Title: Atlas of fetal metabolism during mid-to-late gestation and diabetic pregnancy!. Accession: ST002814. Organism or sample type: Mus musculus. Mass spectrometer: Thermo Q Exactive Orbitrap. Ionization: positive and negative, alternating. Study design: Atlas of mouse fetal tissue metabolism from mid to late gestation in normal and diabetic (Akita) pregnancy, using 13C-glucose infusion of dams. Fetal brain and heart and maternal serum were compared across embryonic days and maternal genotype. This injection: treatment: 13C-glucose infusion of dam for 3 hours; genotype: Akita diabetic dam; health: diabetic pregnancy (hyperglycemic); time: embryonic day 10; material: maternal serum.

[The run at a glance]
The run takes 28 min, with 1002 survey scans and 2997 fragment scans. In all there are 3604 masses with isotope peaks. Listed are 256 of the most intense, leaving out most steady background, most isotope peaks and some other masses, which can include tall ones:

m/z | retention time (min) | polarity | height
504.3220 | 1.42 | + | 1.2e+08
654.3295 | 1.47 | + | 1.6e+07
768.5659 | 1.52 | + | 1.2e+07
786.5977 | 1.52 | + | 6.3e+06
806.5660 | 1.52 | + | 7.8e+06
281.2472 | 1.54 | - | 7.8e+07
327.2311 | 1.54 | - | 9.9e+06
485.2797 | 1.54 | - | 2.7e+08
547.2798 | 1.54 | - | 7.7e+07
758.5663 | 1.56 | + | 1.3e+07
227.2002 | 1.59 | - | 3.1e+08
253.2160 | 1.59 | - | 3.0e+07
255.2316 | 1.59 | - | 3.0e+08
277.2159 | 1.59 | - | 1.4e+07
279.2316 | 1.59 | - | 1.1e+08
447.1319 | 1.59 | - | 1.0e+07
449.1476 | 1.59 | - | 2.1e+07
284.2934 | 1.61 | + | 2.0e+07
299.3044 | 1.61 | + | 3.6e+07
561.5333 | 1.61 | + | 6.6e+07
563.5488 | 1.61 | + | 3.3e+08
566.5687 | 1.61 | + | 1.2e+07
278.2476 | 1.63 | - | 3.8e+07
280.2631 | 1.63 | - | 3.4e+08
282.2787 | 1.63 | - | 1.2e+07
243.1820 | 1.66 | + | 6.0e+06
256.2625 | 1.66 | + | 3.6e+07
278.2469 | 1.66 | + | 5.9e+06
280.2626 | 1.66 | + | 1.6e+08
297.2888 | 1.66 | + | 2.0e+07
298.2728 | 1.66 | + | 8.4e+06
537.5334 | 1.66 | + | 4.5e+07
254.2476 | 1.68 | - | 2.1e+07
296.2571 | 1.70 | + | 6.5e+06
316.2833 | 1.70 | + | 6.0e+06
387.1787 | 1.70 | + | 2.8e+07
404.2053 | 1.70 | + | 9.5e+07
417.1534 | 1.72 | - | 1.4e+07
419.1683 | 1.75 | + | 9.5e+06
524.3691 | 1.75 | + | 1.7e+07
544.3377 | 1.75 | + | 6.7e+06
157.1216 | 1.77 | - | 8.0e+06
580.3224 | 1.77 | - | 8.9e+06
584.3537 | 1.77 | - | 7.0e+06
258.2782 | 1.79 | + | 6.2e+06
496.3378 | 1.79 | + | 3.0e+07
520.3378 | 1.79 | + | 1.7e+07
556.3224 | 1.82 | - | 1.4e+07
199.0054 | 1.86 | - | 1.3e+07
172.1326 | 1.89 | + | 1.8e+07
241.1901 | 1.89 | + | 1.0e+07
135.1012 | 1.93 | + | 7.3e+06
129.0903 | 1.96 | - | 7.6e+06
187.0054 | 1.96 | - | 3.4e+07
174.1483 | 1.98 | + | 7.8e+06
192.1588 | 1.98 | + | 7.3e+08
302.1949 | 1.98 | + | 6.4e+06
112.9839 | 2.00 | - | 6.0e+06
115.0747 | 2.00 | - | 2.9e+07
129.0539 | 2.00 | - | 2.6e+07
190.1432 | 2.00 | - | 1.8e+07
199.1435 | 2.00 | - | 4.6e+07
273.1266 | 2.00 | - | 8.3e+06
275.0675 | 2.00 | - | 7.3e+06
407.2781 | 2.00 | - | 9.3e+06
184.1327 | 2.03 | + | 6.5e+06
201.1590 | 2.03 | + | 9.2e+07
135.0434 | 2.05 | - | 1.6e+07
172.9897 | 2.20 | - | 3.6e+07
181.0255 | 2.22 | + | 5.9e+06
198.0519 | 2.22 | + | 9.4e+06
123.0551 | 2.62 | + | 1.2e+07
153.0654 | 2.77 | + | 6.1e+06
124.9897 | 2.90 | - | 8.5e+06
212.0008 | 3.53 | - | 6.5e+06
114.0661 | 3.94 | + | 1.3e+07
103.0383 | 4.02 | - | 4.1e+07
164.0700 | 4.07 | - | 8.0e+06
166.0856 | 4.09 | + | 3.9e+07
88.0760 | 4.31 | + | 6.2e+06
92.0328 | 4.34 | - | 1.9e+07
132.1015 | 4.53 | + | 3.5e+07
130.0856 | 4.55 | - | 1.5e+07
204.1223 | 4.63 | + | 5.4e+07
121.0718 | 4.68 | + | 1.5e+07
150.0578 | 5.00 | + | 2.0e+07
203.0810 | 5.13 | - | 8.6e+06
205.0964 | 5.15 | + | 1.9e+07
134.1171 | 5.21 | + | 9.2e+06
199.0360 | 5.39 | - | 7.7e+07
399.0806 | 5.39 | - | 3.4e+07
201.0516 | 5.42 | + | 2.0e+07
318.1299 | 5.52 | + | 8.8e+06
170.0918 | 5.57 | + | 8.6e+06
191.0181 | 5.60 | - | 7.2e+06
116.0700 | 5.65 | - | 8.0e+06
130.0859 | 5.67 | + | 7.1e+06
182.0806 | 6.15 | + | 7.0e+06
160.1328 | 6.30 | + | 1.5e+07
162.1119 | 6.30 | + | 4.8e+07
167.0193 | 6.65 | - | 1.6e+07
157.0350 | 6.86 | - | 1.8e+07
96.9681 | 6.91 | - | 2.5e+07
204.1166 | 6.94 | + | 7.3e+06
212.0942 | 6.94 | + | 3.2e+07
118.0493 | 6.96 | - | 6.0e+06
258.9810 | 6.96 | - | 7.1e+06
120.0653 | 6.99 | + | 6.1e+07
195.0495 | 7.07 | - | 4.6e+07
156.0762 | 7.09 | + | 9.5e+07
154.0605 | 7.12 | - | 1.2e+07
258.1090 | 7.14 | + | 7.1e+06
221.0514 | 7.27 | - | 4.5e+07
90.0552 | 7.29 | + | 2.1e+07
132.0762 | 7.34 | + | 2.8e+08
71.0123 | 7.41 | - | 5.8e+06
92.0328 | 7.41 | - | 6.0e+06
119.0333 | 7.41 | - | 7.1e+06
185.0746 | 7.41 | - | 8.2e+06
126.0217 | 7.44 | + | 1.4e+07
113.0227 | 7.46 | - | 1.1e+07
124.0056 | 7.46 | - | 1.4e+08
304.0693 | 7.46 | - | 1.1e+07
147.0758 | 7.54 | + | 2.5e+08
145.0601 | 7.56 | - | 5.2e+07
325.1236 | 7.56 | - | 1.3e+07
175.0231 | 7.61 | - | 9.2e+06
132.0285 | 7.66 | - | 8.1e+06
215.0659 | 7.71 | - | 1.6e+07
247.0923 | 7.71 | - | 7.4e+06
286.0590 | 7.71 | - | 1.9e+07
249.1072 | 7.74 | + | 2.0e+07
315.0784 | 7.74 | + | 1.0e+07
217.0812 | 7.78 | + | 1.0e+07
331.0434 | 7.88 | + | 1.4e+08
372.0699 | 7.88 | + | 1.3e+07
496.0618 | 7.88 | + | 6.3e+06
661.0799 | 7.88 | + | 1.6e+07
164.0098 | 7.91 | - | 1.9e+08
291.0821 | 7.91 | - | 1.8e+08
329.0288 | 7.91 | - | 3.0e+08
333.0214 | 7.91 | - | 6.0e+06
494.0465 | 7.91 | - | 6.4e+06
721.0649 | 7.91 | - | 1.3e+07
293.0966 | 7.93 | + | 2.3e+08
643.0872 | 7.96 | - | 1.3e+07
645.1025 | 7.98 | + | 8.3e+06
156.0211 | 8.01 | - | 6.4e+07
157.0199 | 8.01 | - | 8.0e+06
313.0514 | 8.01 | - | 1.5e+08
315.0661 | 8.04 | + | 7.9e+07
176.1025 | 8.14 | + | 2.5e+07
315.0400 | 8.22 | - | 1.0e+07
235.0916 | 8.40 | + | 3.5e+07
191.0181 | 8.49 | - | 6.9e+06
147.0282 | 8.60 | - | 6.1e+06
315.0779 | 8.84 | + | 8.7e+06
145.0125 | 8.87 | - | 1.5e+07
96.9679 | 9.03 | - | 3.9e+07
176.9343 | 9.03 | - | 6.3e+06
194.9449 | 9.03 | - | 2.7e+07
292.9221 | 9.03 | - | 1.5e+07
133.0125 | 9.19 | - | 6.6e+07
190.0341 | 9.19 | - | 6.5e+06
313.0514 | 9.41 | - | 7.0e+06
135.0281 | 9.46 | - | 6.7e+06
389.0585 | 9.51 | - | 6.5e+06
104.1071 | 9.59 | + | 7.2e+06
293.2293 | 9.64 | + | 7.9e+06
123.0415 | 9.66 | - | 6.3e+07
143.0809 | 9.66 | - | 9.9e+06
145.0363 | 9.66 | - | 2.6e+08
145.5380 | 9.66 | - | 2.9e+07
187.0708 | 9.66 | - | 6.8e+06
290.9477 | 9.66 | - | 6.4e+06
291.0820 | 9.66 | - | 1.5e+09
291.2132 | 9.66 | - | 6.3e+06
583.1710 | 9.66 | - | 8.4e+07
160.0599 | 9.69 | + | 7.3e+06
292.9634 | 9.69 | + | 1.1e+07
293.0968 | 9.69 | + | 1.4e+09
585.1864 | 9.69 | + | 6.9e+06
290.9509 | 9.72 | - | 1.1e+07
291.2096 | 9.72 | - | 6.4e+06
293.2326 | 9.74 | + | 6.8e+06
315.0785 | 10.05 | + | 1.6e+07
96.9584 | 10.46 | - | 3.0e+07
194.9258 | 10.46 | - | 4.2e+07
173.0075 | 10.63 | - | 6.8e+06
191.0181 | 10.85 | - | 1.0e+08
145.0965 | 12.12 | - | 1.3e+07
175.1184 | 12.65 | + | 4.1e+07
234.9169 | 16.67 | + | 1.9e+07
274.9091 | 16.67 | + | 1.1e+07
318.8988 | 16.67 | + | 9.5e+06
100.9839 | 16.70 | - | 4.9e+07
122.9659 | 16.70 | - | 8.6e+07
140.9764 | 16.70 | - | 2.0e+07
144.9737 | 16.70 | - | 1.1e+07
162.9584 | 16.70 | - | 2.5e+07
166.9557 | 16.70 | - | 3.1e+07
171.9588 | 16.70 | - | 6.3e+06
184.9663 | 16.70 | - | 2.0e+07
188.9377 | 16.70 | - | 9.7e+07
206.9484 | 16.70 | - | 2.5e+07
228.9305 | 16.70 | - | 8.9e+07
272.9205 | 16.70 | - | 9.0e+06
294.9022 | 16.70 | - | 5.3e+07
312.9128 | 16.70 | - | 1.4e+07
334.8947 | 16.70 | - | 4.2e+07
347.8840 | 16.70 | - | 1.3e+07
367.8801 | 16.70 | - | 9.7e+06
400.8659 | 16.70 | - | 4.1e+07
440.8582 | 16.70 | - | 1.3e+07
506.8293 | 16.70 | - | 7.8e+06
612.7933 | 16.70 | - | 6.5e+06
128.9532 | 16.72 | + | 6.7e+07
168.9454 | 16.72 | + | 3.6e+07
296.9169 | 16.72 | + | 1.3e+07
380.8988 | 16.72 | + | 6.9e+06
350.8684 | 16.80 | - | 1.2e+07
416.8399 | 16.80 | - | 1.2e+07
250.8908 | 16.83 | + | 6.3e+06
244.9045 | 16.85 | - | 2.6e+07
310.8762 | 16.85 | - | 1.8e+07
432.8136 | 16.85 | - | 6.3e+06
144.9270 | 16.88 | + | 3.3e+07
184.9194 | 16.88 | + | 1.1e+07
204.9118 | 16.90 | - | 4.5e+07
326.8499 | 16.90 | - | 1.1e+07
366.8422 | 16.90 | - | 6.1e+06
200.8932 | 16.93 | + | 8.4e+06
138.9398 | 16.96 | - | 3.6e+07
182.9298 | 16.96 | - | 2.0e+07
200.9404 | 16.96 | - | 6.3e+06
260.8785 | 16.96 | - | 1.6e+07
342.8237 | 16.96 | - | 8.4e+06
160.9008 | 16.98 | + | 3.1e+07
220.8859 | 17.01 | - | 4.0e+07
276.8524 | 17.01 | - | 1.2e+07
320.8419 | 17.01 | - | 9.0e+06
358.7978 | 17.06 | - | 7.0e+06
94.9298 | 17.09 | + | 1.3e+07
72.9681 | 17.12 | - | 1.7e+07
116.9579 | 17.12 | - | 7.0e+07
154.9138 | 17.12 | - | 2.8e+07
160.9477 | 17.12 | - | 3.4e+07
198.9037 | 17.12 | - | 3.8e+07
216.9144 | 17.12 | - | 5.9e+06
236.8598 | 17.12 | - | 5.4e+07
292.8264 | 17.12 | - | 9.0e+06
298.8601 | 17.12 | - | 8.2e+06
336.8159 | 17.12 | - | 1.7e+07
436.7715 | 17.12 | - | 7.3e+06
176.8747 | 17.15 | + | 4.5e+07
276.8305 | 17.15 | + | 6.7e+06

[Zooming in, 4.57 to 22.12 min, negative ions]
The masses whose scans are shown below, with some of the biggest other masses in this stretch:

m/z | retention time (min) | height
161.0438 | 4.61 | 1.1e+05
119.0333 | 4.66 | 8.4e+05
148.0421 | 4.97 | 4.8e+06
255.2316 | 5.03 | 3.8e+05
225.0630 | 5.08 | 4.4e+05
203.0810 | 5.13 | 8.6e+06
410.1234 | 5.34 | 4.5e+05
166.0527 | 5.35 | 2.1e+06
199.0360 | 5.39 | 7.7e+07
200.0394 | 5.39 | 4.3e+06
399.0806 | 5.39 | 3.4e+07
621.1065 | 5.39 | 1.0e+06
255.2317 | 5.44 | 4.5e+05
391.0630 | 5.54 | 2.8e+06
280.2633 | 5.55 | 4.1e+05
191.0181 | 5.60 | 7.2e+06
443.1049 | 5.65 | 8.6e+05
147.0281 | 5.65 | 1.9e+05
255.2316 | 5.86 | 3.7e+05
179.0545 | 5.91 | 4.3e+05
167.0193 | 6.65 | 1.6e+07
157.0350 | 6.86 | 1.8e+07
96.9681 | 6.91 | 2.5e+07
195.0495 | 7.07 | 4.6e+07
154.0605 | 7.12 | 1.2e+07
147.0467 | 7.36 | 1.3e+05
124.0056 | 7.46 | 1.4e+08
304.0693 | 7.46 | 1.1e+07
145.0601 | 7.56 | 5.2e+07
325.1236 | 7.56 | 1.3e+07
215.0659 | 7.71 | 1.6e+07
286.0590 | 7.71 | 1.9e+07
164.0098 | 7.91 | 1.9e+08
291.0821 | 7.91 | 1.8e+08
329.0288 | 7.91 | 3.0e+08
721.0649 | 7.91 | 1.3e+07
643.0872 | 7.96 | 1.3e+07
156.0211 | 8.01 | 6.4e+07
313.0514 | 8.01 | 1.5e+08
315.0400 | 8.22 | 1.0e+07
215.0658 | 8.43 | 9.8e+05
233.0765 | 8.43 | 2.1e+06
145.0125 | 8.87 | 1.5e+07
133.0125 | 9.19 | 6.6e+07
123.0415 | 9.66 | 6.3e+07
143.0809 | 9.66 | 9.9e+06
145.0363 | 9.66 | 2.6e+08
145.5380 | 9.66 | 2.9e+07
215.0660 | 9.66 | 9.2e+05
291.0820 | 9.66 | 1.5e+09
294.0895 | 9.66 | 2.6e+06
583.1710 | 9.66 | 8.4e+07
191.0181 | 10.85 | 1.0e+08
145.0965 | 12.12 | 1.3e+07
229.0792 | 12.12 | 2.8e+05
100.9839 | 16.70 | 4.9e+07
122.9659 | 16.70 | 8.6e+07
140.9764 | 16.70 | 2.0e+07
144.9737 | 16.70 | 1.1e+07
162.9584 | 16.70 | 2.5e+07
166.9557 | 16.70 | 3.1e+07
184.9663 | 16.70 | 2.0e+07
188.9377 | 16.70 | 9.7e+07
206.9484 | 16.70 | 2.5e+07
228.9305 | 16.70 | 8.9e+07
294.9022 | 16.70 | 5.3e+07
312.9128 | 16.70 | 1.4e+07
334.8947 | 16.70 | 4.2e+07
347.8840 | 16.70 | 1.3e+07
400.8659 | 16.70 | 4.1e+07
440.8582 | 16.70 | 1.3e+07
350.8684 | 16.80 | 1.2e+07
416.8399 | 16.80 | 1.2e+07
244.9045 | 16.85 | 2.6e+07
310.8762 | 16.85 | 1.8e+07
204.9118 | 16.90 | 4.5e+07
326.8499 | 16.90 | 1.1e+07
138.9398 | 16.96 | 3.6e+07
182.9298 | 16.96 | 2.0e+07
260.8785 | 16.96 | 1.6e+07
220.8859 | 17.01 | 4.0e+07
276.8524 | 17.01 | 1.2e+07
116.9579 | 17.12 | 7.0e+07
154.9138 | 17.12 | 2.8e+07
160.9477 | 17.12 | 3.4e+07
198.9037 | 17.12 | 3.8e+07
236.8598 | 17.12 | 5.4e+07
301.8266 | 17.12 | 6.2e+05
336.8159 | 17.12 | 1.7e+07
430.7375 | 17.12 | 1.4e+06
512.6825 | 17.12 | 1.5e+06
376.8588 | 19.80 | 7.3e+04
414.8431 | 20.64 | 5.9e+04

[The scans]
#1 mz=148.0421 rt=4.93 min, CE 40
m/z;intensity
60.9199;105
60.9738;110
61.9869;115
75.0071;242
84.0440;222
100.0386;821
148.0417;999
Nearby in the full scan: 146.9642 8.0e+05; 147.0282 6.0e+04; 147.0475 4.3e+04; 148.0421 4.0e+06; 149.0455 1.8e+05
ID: Best ion formula, uncertain: C5H8NO4-. The selected precursor is its M+2 isotope peak.

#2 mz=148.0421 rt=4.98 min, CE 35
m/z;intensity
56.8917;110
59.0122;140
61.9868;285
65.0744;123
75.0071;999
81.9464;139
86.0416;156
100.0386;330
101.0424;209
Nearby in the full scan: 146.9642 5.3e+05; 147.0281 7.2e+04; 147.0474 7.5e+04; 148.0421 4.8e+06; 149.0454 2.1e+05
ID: Composition C5H10NO2S-; not identified further. This scan alone may not settle the call. Some main peaks are unassigned, so the spectrum may be mixed.

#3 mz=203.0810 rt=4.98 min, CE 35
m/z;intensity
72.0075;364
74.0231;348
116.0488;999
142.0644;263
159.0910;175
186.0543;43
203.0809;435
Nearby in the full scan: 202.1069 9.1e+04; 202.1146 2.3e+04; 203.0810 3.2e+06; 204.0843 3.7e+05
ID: Best ion formula, uncertain: C11H11N2O2-. The call may need more than this one scan. Some main peaks are unassigned, so the spectrum may be mixed.

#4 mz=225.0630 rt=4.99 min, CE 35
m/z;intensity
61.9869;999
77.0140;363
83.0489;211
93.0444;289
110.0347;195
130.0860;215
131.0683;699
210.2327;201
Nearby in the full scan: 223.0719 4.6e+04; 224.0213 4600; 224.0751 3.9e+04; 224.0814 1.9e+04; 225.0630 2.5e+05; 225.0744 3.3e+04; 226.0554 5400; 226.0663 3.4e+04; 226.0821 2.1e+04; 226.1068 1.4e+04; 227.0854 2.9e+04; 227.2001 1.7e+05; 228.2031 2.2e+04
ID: Best ion formula, uncertain: C11H10N2NaO2-. This ion alone may not settle the call. Some main peaks are unassigned, so the spectrum may be mixed.

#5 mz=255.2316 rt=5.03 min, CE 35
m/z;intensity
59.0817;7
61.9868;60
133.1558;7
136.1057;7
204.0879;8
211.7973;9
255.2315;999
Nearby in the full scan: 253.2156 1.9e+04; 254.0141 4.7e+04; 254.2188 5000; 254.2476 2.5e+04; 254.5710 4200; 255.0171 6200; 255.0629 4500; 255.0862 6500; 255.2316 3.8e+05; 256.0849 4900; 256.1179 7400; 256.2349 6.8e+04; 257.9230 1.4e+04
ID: Best ion formula, uncertain: C16H31O2-.

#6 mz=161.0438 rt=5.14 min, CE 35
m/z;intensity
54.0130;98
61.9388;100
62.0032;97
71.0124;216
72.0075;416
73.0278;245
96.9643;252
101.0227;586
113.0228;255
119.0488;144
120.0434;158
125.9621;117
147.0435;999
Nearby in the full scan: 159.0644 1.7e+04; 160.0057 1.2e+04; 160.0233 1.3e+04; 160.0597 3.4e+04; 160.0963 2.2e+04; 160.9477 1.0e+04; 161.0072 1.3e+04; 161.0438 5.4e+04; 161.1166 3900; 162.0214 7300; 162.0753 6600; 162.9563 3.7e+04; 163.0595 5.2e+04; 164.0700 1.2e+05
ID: Best ion formula, uncertain: C6H9O5-. This scan alone may not settle the call. Some main peaks are unassigned, so the spectrum may be mixed.

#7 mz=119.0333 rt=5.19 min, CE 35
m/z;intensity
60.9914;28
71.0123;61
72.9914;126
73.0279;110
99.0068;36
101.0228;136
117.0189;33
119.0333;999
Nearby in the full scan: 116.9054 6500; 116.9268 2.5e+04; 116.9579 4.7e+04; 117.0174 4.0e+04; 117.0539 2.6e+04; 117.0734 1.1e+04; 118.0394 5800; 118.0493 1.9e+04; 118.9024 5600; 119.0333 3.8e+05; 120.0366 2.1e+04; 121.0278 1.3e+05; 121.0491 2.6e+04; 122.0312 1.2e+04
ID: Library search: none. Formula: undetermined. Losses from the precursor: H2O to 101.0228, CH2O2 to 73.0279, C2H6O to 72.9914.

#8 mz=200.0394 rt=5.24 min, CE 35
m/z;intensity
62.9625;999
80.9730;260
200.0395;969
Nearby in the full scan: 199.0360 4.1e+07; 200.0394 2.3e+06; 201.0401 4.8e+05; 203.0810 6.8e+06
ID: Likely inorganic or metal-containing ion.

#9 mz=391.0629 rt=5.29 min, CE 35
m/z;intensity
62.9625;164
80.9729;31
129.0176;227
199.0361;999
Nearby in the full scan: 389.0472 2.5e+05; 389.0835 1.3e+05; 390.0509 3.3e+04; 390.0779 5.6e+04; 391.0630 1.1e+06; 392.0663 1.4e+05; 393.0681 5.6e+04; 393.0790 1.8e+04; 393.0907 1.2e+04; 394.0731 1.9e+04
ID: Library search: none. Formula candidates: C12H16N4O9P- 0.10.

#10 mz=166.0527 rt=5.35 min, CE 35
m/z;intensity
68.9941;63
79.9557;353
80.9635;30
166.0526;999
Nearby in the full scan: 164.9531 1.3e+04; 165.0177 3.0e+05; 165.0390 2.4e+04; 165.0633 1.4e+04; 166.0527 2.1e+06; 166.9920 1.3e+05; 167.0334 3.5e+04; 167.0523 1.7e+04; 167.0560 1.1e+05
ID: Likely inorganic or metal-containing ion. This scan alone may not settle the call.

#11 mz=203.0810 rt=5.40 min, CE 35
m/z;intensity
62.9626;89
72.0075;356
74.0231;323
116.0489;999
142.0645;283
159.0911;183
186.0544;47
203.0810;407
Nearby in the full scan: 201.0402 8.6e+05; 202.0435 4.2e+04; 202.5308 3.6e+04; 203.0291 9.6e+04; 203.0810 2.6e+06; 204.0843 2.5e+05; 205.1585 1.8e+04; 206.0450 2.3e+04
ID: Best ion formula, uncertain: C11H11N2O2-. The call may need more than this one scan. Some main peaks are unassigned, so the spectrum may be mixed.

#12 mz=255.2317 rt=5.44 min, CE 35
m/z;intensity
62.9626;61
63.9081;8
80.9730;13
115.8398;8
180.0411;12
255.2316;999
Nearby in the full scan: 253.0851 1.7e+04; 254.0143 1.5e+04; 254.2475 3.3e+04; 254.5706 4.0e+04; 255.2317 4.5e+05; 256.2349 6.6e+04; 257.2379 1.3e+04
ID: Best ion formula, uncertain: C16H31O2-.

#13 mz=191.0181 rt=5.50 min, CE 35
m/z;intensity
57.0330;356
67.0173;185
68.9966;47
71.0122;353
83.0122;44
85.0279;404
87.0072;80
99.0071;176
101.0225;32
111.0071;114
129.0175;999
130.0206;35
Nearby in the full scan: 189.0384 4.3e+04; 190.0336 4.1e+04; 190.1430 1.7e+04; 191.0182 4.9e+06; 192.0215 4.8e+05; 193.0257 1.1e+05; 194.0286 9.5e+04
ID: Composition C6H7O7-; not identified further. Some main peaks are unassigned, so the spectrum may be mixed.

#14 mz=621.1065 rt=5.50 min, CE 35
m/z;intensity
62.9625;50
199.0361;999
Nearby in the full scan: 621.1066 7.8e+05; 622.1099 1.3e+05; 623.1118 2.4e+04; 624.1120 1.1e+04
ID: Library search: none. Formula candidates: C38H19F2N2O3S- 0.26; C35H20F3N2O4S- 0.24.

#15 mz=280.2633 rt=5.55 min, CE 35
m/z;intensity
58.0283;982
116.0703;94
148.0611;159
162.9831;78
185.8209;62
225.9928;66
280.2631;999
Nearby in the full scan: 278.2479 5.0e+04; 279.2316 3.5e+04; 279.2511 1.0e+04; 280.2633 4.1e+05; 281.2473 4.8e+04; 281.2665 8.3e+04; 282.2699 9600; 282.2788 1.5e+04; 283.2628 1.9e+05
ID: Best ion formula, uncertain: C18H34NO-. This scan alone may not settle the call.

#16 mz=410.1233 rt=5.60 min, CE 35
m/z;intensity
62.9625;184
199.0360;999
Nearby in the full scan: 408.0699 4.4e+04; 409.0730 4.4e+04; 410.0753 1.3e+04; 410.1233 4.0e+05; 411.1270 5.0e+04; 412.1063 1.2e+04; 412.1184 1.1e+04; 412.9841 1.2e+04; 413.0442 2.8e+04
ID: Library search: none. Formula: undetermined.

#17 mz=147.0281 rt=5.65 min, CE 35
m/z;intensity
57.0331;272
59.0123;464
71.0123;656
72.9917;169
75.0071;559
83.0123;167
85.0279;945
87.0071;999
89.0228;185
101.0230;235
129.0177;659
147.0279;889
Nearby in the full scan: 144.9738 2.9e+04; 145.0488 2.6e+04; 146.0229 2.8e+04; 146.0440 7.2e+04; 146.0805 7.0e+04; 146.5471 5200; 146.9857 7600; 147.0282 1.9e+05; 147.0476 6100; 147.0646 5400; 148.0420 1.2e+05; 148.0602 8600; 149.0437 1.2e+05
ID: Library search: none. Formula: undetermined. Losses from the precursor: H2O to 129.0177, CH2O2 to 101.0230, C2H4O2 to 87.0071, CH2O2 + H2O to 83.0123.

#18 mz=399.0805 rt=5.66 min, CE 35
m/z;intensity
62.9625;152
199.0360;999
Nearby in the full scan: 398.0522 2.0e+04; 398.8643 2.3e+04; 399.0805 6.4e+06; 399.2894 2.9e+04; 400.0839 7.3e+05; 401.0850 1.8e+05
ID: The ion at 199.0360 would be the monomer if this is a proton-bound dimer. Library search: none. Formula candidates: C21H20O4PS- 0.23.

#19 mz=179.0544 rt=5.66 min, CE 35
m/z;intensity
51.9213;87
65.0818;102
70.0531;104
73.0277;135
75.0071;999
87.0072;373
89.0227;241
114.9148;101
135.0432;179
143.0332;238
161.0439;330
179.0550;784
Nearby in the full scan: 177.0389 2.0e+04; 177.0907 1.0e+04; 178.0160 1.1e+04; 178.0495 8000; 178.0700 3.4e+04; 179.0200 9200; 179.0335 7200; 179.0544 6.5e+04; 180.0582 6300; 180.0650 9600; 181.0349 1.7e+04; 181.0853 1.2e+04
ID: Composition C6H11O6-; not identified further. This scan alone may not settle the call. Some main peaks are unassigned, so the spectrum may be mixed.

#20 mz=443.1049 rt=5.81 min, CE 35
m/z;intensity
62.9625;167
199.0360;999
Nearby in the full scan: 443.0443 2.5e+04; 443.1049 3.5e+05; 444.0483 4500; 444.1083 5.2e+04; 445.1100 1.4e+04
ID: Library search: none. Formula candidates: C14H24N2O12P- 0.28.

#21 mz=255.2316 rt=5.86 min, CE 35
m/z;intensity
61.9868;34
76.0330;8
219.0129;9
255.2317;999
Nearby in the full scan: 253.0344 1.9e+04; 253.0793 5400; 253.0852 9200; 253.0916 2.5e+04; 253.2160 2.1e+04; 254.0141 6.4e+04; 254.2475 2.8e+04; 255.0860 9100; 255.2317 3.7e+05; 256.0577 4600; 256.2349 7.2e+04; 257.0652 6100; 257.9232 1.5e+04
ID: Best ion formula, uncertain: C16H31O2-.

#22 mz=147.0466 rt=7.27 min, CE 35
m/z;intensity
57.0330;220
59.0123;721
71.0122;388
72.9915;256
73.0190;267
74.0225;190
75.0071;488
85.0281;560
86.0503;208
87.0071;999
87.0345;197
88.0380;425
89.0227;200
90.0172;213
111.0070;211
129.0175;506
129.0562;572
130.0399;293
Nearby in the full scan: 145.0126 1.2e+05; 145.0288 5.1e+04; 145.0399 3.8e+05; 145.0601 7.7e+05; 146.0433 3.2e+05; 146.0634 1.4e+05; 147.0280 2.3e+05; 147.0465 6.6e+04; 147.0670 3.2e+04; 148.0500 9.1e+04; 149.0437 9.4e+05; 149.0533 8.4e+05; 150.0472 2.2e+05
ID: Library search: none. Formula: undetermined. The spectrum may be mixed.

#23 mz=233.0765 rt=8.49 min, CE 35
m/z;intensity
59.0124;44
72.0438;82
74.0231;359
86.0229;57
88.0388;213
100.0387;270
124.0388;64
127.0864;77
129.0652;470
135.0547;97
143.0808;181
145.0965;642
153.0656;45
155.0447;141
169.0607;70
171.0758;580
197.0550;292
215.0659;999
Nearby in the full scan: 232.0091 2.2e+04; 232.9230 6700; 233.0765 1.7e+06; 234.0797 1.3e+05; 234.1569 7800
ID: [M-H]- of C8H14N2O6; best candidate, uncertain: Ethylenediaminetriacetic acid, O=C(O)CNCCN(CC(=O)O)CC(=O)O.

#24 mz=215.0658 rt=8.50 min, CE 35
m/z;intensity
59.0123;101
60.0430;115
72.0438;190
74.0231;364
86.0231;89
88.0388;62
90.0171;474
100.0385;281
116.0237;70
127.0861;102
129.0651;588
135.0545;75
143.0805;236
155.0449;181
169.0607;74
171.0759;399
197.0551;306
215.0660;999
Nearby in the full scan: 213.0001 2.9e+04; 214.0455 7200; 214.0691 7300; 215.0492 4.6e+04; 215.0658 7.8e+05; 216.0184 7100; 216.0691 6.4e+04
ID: Comes out with scan 23, and together they fit one molecule, C8H14N2O6, as [M-H]- there and [M-H-H2O]- here. The ion is then C8H11N2O5-.

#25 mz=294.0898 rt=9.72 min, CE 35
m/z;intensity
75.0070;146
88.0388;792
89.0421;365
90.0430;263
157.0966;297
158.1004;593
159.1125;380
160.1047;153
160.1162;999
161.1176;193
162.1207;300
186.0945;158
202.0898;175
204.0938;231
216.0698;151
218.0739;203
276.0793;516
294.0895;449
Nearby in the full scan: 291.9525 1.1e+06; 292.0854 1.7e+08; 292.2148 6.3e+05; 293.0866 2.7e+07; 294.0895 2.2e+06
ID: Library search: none. Formula: undetermined. Losses from the precursor: H2O to 276.0793.

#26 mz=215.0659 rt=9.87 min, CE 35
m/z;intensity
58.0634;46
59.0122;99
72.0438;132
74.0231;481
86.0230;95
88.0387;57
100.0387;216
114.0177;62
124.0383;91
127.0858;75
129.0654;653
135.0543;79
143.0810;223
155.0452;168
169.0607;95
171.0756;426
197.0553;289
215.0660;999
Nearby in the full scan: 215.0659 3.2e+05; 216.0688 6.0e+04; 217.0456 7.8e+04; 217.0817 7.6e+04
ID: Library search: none. Formula: undetermined. Losses from the precursor: H2O to 197.0553, CH2O2 to 169.0607, C2H4O2 to 155.0452, C3H2O3 to 129.0654.

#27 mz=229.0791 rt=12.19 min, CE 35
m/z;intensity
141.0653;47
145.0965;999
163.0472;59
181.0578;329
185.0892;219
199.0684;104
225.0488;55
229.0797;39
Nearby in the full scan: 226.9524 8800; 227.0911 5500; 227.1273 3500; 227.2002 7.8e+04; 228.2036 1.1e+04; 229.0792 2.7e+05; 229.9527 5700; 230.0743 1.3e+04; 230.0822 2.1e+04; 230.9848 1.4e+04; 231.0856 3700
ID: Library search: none. Formula: undetermined. Losses from the precursor: CH2O to 199.0684, CO2 to 185.0892.

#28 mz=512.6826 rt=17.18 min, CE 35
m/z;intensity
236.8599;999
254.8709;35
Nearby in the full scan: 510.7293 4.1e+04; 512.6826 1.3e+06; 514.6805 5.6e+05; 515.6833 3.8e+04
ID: Likely inorganic or metal-containing ion.

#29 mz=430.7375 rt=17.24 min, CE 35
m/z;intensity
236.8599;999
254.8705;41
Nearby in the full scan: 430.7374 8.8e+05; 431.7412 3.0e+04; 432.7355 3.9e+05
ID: Likely inorganic or metal-containing ion.

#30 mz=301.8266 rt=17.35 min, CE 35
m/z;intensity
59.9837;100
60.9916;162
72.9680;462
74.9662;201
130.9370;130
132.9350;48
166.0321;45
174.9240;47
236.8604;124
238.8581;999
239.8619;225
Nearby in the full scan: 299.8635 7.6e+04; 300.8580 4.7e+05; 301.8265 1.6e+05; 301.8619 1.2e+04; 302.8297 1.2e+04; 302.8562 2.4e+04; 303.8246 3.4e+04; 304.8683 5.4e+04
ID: Likely inorganic or metal-containing ion.

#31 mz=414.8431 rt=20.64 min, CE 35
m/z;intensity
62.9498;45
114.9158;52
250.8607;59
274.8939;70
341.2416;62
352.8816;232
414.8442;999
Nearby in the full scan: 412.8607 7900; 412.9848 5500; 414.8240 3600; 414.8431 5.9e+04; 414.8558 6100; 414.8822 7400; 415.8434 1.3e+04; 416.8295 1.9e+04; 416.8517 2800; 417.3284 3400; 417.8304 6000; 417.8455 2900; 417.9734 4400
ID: Likely inorganic or metal-containing ion.

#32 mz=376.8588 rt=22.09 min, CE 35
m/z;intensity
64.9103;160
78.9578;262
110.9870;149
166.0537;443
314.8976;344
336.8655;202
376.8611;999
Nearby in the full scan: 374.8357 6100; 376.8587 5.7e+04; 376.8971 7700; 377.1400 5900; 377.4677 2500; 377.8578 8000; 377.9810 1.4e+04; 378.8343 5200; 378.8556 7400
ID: Likely inorganic or metal-containing ion.

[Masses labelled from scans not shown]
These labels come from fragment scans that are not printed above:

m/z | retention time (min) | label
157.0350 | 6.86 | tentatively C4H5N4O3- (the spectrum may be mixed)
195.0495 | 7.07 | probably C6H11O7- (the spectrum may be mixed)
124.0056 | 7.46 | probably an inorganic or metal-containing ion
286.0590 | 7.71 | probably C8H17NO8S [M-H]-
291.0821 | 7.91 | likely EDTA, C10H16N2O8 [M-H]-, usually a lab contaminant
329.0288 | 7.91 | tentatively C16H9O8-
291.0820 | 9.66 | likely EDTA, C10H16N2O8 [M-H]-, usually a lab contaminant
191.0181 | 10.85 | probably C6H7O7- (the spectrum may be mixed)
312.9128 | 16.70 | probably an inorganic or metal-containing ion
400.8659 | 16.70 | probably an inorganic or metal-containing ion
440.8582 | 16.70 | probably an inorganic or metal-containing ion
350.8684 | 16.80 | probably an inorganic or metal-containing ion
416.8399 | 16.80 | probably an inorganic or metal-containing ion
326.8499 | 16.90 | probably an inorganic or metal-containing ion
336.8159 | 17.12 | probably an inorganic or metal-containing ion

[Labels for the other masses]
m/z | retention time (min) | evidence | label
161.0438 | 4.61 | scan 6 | tentatively C6H9O5- (the spectrum may be mixed)
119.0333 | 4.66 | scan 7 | no label
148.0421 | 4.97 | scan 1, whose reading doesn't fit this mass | no label
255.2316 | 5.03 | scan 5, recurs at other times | tentatively C16H31O2- (perhaps background, or a peak's tail)
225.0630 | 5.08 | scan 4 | tentatively C11H10N2NaO2- (the spectrum may be mixed)
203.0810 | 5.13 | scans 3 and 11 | tentatively C11H11N2O2- (the spectrum may be mixed)
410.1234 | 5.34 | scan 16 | no label
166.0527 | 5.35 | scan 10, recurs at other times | probably an inorganic or metal-containing ion (perhaps background, or a peak's tail)
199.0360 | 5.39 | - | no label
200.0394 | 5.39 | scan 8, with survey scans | probably an isotope peak of 199.0360
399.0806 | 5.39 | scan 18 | no label
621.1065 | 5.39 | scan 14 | no label
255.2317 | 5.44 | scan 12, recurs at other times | tentatively C16H31O2- (perhaps background, or a peak's tail)
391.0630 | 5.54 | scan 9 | no label
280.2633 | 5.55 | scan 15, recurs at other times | tentatively C18H34NO- (perhaps background, or a peak's tail)
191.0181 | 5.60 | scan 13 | probably C6H7O7- (the spectrum may be mixed)
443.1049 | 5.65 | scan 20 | no label
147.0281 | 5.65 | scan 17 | no label
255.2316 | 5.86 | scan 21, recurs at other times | tentatively C16H31O2- (perhaps background, or a peak's tail)
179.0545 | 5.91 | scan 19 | probably C6H11O6- (the spectrum may be mixed)
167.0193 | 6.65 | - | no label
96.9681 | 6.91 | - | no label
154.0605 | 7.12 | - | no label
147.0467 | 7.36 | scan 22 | no label
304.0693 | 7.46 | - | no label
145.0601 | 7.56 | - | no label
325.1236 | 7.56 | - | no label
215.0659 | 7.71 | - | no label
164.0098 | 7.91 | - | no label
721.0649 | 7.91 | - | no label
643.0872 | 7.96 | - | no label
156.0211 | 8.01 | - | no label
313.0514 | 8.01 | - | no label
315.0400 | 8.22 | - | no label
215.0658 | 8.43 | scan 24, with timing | probably [M-H-H2O]- of the molecule that gives 233.0765 (tentatively Ethylenediaminetriacetic acid)
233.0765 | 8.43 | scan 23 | tentatively Ethylenediaminetriacetic acid, C8H14N2O6 [M-H]-
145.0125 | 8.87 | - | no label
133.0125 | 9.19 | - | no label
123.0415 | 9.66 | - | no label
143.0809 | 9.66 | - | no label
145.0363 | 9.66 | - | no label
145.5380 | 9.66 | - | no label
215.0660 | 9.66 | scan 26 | no label
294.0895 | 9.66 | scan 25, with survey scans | probably an isotope peak of 291.0820
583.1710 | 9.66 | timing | probably [2M-H]- of the molecule that gives 291.0820 (likely EDTA), usually a lab contaminant
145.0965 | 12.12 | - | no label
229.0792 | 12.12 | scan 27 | no label
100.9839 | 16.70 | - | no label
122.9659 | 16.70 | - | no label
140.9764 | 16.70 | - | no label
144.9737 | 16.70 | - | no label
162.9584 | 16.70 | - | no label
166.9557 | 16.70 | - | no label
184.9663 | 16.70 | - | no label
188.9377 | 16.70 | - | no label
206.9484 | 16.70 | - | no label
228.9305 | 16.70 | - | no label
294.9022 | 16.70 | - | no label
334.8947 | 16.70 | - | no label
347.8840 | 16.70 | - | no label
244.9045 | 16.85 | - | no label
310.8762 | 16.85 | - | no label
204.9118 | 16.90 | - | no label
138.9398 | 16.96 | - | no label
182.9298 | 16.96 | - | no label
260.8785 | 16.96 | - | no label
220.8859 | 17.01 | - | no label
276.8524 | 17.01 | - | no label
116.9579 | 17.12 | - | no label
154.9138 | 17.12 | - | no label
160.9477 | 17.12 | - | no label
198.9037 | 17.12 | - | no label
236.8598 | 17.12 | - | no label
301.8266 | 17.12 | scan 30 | probably an inorganic or metal-containing ion
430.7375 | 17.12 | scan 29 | probably an inorganic or metal-containing ion
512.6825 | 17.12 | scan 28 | probably an inorganic or metal-containing ion
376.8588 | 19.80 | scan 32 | probably an inorganic or metal-containing ion
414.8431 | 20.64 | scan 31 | probably an inorganic or metal-containing ion

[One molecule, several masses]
- At 8.43 min, 2 masses probably come from one molecule, tentatively Ethylenediaminetriacetic acid (C8H14N2O6): 233.0765 [M-H]- and 215.0658 [M-H-H2O]-.
- At 9.66 min, 2 masses probably come from one molecule, likely EDTA (C10H16N2O8), usually a lab contaminant: 291.0820 [M-H]- and 583.1710 [2M-H]-.